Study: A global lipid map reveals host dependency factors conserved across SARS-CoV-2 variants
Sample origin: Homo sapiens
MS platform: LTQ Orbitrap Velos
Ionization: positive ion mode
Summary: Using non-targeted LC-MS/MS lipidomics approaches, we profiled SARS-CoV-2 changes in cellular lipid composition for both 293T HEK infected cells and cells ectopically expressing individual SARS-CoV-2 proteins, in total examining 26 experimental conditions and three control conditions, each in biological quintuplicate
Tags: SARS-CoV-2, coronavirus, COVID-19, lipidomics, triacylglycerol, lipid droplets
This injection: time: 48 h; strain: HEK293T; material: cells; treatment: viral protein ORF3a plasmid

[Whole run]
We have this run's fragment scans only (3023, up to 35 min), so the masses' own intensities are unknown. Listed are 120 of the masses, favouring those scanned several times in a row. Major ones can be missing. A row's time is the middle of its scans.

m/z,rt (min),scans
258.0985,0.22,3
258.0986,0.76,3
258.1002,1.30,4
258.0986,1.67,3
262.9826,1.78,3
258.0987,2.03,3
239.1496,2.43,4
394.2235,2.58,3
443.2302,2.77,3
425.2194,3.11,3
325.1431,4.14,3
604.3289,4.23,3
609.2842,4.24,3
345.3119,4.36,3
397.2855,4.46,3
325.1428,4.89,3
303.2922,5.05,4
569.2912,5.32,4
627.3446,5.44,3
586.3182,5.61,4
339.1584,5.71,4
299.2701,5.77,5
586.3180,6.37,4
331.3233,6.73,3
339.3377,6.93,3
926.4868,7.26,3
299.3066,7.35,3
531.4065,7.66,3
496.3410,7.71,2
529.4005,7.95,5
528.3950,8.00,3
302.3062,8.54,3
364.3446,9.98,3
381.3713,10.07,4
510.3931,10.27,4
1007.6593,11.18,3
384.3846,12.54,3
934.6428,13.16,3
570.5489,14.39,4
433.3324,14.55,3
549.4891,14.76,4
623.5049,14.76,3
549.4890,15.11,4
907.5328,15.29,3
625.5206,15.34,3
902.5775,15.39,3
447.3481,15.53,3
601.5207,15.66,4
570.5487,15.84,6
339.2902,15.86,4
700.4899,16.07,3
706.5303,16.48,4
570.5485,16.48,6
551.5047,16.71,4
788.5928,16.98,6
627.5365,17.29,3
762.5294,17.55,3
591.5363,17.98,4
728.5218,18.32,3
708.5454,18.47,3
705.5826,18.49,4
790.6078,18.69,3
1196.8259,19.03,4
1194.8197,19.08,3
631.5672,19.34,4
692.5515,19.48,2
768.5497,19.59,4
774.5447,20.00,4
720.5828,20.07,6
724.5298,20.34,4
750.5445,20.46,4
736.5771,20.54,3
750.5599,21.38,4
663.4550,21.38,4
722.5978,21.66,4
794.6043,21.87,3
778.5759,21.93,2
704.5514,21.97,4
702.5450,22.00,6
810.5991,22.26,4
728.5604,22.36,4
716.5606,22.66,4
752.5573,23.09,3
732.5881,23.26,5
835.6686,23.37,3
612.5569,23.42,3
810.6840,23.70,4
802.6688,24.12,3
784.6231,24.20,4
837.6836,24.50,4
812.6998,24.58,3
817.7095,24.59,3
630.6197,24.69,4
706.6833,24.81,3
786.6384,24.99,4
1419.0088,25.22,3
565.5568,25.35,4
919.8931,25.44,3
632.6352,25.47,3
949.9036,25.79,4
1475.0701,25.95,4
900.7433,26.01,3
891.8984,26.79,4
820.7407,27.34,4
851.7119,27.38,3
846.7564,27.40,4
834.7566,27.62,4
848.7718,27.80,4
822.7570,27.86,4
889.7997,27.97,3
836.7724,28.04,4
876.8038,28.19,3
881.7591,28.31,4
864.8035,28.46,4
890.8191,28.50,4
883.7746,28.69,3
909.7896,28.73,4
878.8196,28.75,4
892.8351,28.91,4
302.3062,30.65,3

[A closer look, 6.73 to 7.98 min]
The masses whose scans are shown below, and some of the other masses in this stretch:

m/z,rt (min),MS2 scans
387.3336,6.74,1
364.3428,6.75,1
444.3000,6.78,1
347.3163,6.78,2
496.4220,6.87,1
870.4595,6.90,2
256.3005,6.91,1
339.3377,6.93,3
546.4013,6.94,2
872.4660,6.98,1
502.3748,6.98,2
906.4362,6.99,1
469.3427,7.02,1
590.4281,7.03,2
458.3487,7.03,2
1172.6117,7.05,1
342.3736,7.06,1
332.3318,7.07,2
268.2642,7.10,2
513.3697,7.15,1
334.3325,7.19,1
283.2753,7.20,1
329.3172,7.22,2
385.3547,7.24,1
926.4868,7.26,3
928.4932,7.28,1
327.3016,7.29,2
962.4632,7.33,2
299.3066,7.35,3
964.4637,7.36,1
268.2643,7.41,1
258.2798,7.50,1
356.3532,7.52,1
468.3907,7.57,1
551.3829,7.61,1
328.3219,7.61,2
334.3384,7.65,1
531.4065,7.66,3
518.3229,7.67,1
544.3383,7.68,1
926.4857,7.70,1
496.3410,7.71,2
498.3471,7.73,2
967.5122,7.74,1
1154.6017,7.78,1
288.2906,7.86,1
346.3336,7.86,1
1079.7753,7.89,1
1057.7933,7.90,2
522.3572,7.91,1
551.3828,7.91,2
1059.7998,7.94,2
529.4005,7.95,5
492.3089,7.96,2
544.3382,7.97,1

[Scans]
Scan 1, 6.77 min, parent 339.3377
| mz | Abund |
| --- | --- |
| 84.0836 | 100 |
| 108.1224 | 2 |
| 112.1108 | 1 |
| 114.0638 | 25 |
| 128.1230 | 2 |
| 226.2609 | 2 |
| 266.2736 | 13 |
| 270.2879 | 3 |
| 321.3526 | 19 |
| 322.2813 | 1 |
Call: Composition C21H43N2O+; not identified further. This scan alone may not settle the call. Some main peaks are unassigned, so the spectrum may be mixed.

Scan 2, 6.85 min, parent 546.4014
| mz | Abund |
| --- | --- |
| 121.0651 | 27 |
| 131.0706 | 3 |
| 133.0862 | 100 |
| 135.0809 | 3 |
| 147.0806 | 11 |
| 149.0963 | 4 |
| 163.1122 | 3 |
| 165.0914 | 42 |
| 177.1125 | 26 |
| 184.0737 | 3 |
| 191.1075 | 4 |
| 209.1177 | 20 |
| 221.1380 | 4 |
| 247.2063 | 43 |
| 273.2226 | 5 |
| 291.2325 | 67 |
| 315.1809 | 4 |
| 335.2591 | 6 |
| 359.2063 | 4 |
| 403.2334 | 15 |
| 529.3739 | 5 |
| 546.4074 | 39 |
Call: Tentatively CCCCCCCCCc1ccc(OCCOCCOCCOCCOCCOCCOCCO)cc1 or a related isomer (C29H52O8, [M+NH4]+).
Chance of each structure for C29H52O8 [M+NH4]+: CCCCCCCCCc1ccc(OCCOCCOCCOCCOCCOCCOCCO)cc1: 21%; CCCCCCC(C)(C)c1ccc(OCCOCCOCCOCCOCCOCCOCCO)cc1: 17%; not listed: 62%
Peak formulas, by exact mass: 121.0651 C8H9O+; 147.0806 C10H11O+; 165.0914 C10H13O2+; 209.1177 C12H17O3+; 247.2063 C17H27O+; 273.2226 C19H29O+; 291.2325 C19H31O2+; 403.2334 C20H35O8+; 529.3739 C29H53O8+ (NH3 lost); 546.4074 C29H56NO8+ precursor

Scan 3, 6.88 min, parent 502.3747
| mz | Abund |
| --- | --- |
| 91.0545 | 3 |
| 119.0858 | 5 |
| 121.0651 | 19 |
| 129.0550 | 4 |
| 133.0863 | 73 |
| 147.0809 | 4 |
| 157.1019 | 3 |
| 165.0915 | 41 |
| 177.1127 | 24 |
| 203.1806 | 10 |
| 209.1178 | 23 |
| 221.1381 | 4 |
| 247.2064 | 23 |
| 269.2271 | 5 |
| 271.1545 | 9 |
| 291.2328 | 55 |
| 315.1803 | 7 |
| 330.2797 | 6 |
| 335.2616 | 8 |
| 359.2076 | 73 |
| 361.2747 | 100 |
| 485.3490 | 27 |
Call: Composition C27H52NO7+; not identified further.
Peak formulas, by exact mass: 119.0858 C9H11+; 121.0651 C8H9O+; 147.0809 C10H11O+; 165.0915 C10H13O2+; 203.1806 C15H23+; 209.1178 C12H17O3+; 247.2064 C17H27O+; 269.2271 C20H29+; 271.1545 C14H23O5+; 315.1803 C16H27O6+; 359.2076 C18H31O7+; 485.3490 C27H49O7+ (NH3 lost)

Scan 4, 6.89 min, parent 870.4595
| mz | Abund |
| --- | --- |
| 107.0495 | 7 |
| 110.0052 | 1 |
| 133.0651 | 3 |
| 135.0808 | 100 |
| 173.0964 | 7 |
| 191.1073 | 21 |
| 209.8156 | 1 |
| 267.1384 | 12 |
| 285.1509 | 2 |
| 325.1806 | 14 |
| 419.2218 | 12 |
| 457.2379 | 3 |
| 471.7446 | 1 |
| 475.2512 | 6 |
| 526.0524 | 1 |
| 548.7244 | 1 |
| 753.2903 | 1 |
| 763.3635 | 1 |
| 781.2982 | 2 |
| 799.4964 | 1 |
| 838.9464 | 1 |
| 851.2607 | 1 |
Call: Ion C54H64NO9+, likely [M+NH4]+ of C54H60O9; structure open.
Chance of each structure for C54H60O9 [M+NH4]+: CC(C)(c1ccc(O)cc1)c1ccc(OCC(O)COc2ccc(C(C)(C)c3ccc(OCC(O)COc4ccc(C(C)(C)c5ccc(OCC6CO6)cc5)cc4)cc3)cc2)cc1 (in silico): 20%; CC1(C)c2ccc(cc2)OCC(O)COc2ccc(cc2)C(C)(C)c2ccc(cc2)OCC(O)COc2ccc(cc2)C(C)(C)c2ccc(cc2)OCC(O)COc2ccc1cc2: 4%; not listed: 76%
Peak formulas, by exact mass: 107.0495 C7H7O+; 135.0808 C9H11O+; 173.0964 C12H13O+; 191.1073 C12H15O2+; 267.1384 C18H19O2+; 325.1806 C21H25O3+; 419.2218 C27H31O4+

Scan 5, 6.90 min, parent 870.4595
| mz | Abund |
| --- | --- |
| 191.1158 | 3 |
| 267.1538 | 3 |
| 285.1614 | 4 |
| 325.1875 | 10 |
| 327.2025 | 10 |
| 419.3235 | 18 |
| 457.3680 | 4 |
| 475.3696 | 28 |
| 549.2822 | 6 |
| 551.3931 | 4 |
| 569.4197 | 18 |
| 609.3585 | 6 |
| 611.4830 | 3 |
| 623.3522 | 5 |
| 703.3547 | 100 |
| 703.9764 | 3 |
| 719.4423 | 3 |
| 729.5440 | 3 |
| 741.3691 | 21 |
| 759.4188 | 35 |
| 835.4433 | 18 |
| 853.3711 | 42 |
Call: Ion formula probably C54H64NO9+. This scan alone may not settle the call.

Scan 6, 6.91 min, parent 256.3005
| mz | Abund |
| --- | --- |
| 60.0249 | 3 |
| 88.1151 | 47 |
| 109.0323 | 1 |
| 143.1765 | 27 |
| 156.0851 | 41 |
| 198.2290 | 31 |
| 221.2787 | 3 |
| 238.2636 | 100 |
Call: Ion formula probably C17H38N+. Some main peaks are unassigned, so the spectrum may be mixed.

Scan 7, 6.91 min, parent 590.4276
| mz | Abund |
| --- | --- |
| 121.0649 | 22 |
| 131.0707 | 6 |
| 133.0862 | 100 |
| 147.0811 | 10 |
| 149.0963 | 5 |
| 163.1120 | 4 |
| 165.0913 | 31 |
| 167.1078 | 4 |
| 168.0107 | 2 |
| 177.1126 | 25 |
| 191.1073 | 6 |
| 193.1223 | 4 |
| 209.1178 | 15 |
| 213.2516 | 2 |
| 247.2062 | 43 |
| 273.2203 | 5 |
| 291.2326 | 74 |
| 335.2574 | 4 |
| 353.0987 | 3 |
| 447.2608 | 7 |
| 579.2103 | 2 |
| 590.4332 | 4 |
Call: Tentatively CCCCCCCCCc1ccc(OCCOCCOCCOCCOCCOCCOCCOCCO)cc1 or a related isomer (C31H56O9, [M+NH4]+).
Chance of each structure for C31H56O9 [M+NH4]+: CCCCCCCCCc1ccc(OCCOCCOCCOCCOCCOCCOCCOCCO)cc1: 29%; CCC(C)CCC(CC)c1ccc(OCCOCCOCCOCCOCCOCCOCCOCCO)cc1: 4%; CCCCCCC(C)(C)c1ccc(OCCOCCOCCOCCOCCOCCOCCOCCO)cc1: 4%; CCCCC(CCCC)c1ccc(OCCOCCOCCOCCOCCOCCOCCOCCO)cc1: 3%; not listed: 60%
Peak formulas, by exact mass: 121.0649 C8H9O+; 131.0707 C6H11O3+; 147.0811 C10H11O+; 149.0963 C10H13O+; 163.1120 C11H15O+; 165.0913 C10H13O2+; 167.1078 C10H15O2+; 191.1073 C12H15O2+; 193.1223 C12H17O2+; 209.1178 C12H17O3+; 247.2062 C17H27O+; 291.2326 C19H31O2+; 447.2608 C22H39O9+; 590.4332 C31H60NO9+ precursor

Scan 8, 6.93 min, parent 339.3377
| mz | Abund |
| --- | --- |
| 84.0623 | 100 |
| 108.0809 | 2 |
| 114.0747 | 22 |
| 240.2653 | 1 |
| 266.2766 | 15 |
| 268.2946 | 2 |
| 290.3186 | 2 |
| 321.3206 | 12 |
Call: Ion formula probably C21H43N2O+. This scan alone may not settle the call. Some main peaks are unassigned, so the spectrum may be mixed.

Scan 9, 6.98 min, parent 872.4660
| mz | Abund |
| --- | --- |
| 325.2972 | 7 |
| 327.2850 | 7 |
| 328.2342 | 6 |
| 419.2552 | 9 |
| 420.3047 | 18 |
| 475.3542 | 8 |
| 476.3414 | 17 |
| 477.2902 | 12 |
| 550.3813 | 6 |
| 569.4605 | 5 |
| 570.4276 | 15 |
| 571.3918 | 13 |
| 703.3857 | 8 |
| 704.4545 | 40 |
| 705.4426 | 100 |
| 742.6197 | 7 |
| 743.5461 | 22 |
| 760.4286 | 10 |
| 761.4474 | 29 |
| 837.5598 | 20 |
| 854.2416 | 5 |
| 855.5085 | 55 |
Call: Ion formula probably C54H64NO9+. What was isolated is the M+2 isotope of that ion.

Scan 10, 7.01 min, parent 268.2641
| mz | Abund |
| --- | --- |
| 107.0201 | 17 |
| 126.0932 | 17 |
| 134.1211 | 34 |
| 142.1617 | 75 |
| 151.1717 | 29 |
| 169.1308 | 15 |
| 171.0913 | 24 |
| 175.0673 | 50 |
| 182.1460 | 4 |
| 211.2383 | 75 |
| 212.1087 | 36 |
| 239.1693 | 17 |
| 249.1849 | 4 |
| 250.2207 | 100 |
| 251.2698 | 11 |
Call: Ion formula probably C17H34NO+. This scan alone may not settle the call. Some main peaks are unassigned, so the spectrum may be mixed.

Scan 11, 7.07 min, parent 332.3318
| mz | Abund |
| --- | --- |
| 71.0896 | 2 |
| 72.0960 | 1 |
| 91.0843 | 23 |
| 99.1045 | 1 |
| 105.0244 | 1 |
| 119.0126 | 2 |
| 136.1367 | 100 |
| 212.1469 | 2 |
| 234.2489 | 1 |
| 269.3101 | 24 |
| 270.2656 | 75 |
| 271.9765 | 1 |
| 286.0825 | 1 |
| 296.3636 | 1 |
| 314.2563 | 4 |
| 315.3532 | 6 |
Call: Ion formula probably C23H42N+. This scan alone may not settle the call. Some main peaks are unassigned, so the spectrum may be mixed.

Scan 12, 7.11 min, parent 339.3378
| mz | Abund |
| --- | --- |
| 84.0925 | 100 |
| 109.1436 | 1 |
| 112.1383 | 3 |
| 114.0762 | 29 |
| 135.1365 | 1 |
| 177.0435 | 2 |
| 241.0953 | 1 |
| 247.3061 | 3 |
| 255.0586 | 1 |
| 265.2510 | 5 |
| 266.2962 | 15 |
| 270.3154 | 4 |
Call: Ion formula probably C21H43N2O+. This scan alone may not settle the call.

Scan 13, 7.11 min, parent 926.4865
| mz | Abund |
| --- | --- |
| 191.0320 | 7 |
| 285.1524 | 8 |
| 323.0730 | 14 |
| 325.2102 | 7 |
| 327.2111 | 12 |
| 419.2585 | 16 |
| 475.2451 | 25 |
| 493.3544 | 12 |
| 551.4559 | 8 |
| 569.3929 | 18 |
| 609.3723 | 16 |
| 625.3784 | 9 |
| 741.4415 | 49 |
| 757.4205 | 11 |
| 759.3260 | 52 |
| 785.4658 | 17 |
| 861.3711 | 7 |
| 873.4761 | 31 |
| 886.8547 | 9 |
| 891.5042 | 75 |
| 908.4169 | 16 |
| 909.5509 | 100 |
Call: Composition C57H68NO10+; not identified further. This scan alone may not settle the call.

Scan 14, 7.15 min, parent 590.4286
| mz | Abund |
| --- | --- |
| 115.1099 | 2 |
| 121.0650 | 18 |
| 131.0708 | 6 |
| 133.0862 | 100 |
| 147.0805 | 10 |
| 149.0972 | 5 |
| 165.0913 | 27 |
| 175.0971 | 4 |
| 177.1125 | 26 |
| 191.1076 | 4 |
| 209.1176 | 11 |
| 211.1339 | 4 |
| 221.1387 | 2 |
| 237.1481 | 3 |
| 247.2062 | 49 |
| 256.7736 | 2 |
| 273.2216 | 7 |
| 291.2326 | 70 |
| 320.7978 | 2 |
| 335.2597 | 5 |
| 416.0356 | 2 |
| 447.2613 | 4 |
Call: Tentatively CCCCCCCCCc1ccc(OCCOCCOCCOCCOCCOCCOCCOCCO)cc1 or a related isomer (C31H56O9, [M+NH4]+).
Chance of each structure for C31H56O9 [M+NH4]+: CCCCCCCCCc1ccc(OCCOCCOCCOCCOCCOCCOCCOCCO)cc1: 29%; CCC(C)CCC(CC)c1ccc(OCCOCCOCCOCCOCCOCCOCCOCCO)cc1: 4%; CCCCCCC(C)(C)c1ccc(OCCOCCOCCOCCOCCOCCOCCOCCO)cc1: 4%; CCCCC(CCCC)c1ccc(OCCOCCOCCOCCOCCOCCOCCOCCO)cc1: 3%; not listed: 60%
Peak formulas, by exact mass: 121.0650 C8H9O+; 131.0708 C6H11O3+; 147.0805 C10H11O+; 149.0972 C10H13O+; 165.0913 C10H13O2+; 175.0971 C8H15O4+; 209.1176 C12H17O3+; 247.2062 C17H27O+; 273.2216 C19H29O+; 291.2326 C19H31O2+; 447.2613 C22H39O9+

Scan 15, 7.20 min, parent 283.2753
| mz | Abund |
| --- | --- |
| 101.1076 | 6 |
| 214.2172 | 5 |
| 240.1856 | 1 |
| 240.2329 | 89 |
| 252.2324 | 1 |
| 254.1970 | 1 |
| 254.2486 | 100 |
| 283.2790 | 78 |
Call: Ranked ion formulas (unconfirmed): C17H35N2O+, score 0.83. The first would be C17H34N2O as [M+H]+. If C17H35N2O+: fragments: 254.2486 C16H32NO+, 240.2329 C15H30NO+, 214.2172 C13H28NO+, 101.1076 C5H13N2+. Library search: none.

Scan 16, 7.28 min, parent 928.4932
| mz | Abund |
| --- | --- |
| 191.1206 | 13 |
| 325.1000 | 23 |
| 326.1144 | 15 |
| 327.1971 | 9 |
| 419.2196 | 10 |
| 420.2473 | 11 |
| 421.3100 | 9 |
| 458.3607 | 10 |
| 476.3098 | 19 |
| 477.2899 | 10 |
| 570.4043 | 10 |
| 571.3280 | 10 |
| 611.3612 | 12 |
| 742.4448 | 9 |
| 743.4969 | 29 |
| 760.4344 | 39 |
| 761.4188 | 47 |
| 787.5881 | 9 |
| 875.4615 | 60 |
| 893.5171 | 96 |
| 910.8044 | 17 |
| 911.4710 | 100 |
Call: Ion formula probably C57H68NO10+. What was isolated is the M+2 isotope of that ion.

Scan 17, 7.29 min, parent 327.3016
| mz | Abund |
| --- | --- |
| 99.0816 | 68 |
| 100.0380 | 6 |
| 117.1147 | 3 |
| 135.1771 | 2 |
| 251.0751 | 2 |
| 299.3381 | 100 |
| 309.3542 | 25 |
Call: Ion formula probably C19H39N2O2+. This scan alone may not settle the call. Some main peaks are unassigned, so the spectrum may be mixed.

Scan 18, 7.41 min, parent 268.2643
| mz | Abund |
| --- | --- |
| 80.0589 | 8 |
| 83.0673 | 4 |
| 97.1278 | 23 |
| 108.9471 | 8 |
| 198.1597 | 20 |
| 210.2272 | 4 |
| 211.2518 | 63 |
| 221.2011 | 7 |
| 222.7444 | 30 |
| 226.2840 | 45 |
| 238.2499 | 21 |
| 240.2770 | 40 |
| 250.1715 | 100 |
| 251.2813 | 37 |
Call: Ion formula probably C17H34NO+. This scan alone may not settle the call. Some main peaks are unassigned, so the spectrum may be mixed.

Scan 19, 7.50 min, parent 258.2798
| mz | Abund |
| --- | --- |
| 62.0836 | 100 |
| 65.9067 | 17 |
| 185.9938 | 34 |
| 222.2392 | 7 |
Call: Ion formula probably C16H36NO+. Some main peaks are unassigned, so the spectrum may be mixed.

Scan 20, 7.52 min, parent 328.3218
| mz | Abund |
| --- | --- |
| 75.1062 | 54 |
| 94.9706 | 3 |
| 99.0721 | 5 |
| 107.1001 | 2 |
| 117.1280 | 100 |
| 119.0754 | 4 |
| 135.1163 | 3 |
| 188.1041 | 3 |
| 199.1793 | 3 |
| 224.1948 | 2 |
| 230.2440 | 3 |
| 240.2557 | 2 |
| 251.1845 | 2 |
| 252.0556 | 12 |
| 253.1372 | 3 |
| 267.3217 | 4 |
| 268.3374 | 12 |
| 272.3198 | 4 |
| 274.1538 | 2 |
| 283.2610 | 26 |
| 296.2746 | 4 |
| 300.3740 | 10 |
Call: Composition C20H42NO2+; not identified further.

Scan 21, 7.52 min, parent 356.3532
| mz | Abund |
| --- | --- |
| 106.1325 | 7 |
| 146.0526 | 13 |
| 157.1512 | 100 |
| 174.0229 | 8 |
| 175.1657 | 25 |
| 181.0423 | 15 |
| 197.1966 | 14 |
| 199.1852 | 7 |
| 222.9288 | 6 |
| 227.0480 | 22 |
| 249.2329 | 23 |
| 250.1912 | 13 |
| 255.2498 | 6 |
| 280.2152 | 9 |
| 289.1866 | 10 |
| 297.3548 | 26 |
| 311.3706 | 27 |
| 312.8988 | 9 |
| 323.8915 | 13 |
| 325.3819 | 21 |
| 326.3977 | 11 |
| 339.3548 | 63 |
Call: Ion formula probably C22H46NO2+. Some main peaks are unassigned, so the spectrum may be mixed.

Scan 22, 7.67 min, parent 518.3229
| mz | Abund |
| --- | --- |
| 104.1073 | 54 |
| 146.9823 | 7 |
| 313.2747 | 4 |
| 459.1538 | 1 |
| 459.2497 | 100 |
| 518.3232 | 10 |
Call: Likely the lipid LPC 16:0 (C24H50NO7P, [M+Na]+).
Peak formulas, by exact mass: 104.1073 C5H14NO+; 146.9823 C2H5NaO4P+; 313.2747 C19H37O3+; 459.2497 C21H41NaO7P+ (C3H9N lost); 518.3232 C24H50NNaO7P+ precursor

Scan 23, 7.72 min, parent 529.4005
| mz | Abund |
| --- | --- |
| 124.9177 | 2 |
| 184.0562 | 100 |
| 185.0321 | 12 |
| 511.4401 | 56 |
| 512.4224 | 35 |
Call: Ion formula probably C32H53N2O4+. This scan alone may not settle the call. Some main peaks are unassigned, so the spectrum may be mixed.

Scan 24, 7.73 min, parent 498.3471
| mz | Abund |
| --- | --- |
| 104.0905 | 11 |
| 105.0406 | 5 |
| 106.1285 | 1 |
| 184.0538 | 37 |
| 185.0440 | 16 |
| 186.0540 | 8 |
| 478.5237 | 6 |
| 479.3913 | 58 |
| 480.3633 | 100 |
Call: Ion formula probably C24H51NO7P+. What was isolated is the M+2 isotope of that ion.

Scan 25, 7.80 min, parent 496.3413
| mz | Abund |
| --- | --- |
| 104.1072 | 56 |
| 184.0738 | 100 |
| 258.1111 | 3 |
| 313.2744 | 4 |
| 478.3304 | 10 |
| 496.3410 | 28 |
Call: Comes out with scan 22, and the two masses fit one molecule, C24H50NO7P, as [M+Na]+ there and [M+H]+ here. [M+H]+ of LPC 16:0, C24H50NO7P (rule-based lipid annotation). Branching and the place of the chain on the backbone are not determined.
Peak formulas, by exact mass: 104.1072 C5H14NO+; 184.0738 C5H15NO4P+; 478.3304 C24H49NO6P+ (H2O lost); 496.3410 C24H51NO7P+ precursor

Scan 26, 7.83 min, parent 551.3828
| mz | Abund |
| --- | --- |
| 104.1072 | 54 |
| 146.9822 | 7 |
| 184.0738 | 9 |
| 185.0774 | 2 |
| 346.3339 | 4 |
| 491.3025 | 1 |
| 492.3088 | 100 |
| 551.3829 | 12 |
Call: Ion formula probably C32H52N2NaO4+. This ion alone may not settle the call.
Peak formulas, by exact mass: 104.1072 C5H14NO+; 492.3088 C29H43NNaO4+ (C3H9N lost); 551.3829 C32H52N2NaO4+ precursor

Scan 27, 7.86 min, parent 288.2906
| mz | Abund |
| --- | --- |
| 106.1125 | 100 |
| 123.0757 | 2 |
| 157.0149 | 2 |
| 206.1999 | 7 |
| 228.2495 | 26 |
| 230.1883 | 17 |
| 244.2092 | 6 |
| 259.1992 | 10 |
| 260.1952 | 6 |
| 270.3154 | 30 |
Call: Ion formula probably C17H38NO2+. Some main peaks are unassigned, so the spectrum may be mixed.

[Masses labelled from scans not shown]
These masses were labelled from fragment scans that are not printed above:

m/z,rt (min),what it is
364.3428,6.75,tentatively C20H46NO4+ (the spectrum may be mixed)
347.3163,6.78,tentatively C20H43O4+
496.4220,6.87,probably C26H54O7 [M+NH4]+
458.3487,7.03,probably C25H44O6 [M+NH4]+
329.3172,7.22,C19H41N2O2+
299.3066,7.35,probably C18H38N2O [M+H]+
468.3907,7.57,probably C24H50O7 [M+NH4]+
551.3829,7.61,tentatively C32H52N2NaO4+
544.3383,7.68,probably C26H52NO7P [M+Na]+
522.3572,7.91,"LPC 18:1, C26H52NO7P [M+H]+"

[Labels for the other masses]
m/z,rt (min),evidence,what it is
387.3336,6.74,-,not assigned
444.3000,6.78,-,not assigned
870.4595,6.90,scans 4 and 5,probably C54H60O9 [M+NH4]+
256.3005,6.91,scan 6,tentatively C17H38N+ (the spectrum may be mixed)
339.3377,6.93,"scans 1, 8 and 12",probably C21H43N2O+ (the spectrum may be mixed)
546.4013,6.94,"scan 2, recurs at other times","tentatively CCCCCCCCCc1ccc(OCCOCCOCCOCCOCCOCCOCCO)cc1 or an isomer, C29H52O8 [M+NH4]+, usually a lab contaminant (perhaps background, or a peak's tail)"
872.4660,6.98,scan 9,perhaps an isotope peak of C54H64NO9+
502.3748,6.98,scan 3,C27H52NO7+
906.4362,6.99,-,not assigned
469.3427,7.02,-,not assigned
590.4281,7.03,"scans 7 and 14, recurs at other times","tentatively CCCCCCCCCc1ccc(OCCOCCOCCOCCOCCOCCOCCOCCO)cc1 or an isomer, C31H56O9 [M+NH4]+, usually a lab contaminant (perhaps background, or a peak's tail)"
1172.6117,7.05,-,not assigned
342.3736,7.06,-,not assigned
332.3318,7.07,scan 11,tentatively C23H42N+ (the spectrum may be mixed)
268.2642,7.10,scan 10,tentatively C17H34NO+ (the spectrum may be mixed)
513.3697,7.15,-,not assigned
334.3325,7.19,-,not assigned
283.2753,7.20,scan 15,not assigned
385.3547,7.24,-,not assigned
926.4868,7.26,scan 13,probably C57H68NO10+
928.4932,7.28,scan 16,perhaps an isotope peak of C57H68NO10+
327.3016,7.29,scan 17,tentatively C19H39N2O2+ (the spectrum may be mixed)
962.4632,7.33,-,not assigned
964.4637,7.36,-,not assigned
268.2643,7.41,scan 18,tentatively C17H34NO+ (the spectrum may be mixed)
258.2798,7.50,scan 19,tentatively C16H36NO+ (the spectrum may be mixed)
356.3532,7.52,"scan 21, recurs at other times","tentatively C22H46NO2+ (the spectrum may be mixed) (perhaps background, or a peak's tail)"
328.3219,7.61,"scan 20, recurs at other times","probably C20H42NO2+ (perhaps background, or a peak's tail)"
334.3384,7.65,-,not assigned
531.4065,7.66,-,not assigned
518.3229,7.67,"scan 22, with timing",probably [M+Na]+ of the molecule that gives 496.3410 (LPC 16:0)
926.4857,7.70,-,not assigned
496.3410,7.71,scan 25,"LPC 16:0, C24H50NO7P [M+H]+"
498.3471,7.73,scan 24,perhaps an isotope peak of C24H51NO7P+
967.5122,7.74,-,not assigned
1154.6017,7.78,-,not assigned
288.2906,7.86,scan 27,tentatively C17H38NO2+ (the spectrum may be mixed)
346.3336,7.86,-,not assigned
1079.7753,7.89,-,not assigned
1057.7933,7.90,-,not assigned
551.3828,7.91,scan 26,tentatively C32H52N2NaO4+
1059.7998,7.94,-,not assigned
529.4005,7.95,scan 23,tentatively C32H53N2O4+ (the spectrum may be mixed)
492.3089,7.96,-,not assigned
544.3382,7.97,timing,probably [M+Na]+ of the molecule that gives 522.3572 (LPC 18:1)

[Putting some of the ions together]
- At 7.71 min, 2 masses probably come from one molecule, LPC 16:0 (C24H50NO7P): 496.3410 [M+H]+ and 518.3229 [M+Na]+.
- At 7.91 min, 2 masses probably come from one molecule, LPC 18:1 (C26H52NO7P): 522.3572 [M+H]+ and 544.3382 [M+Na]+.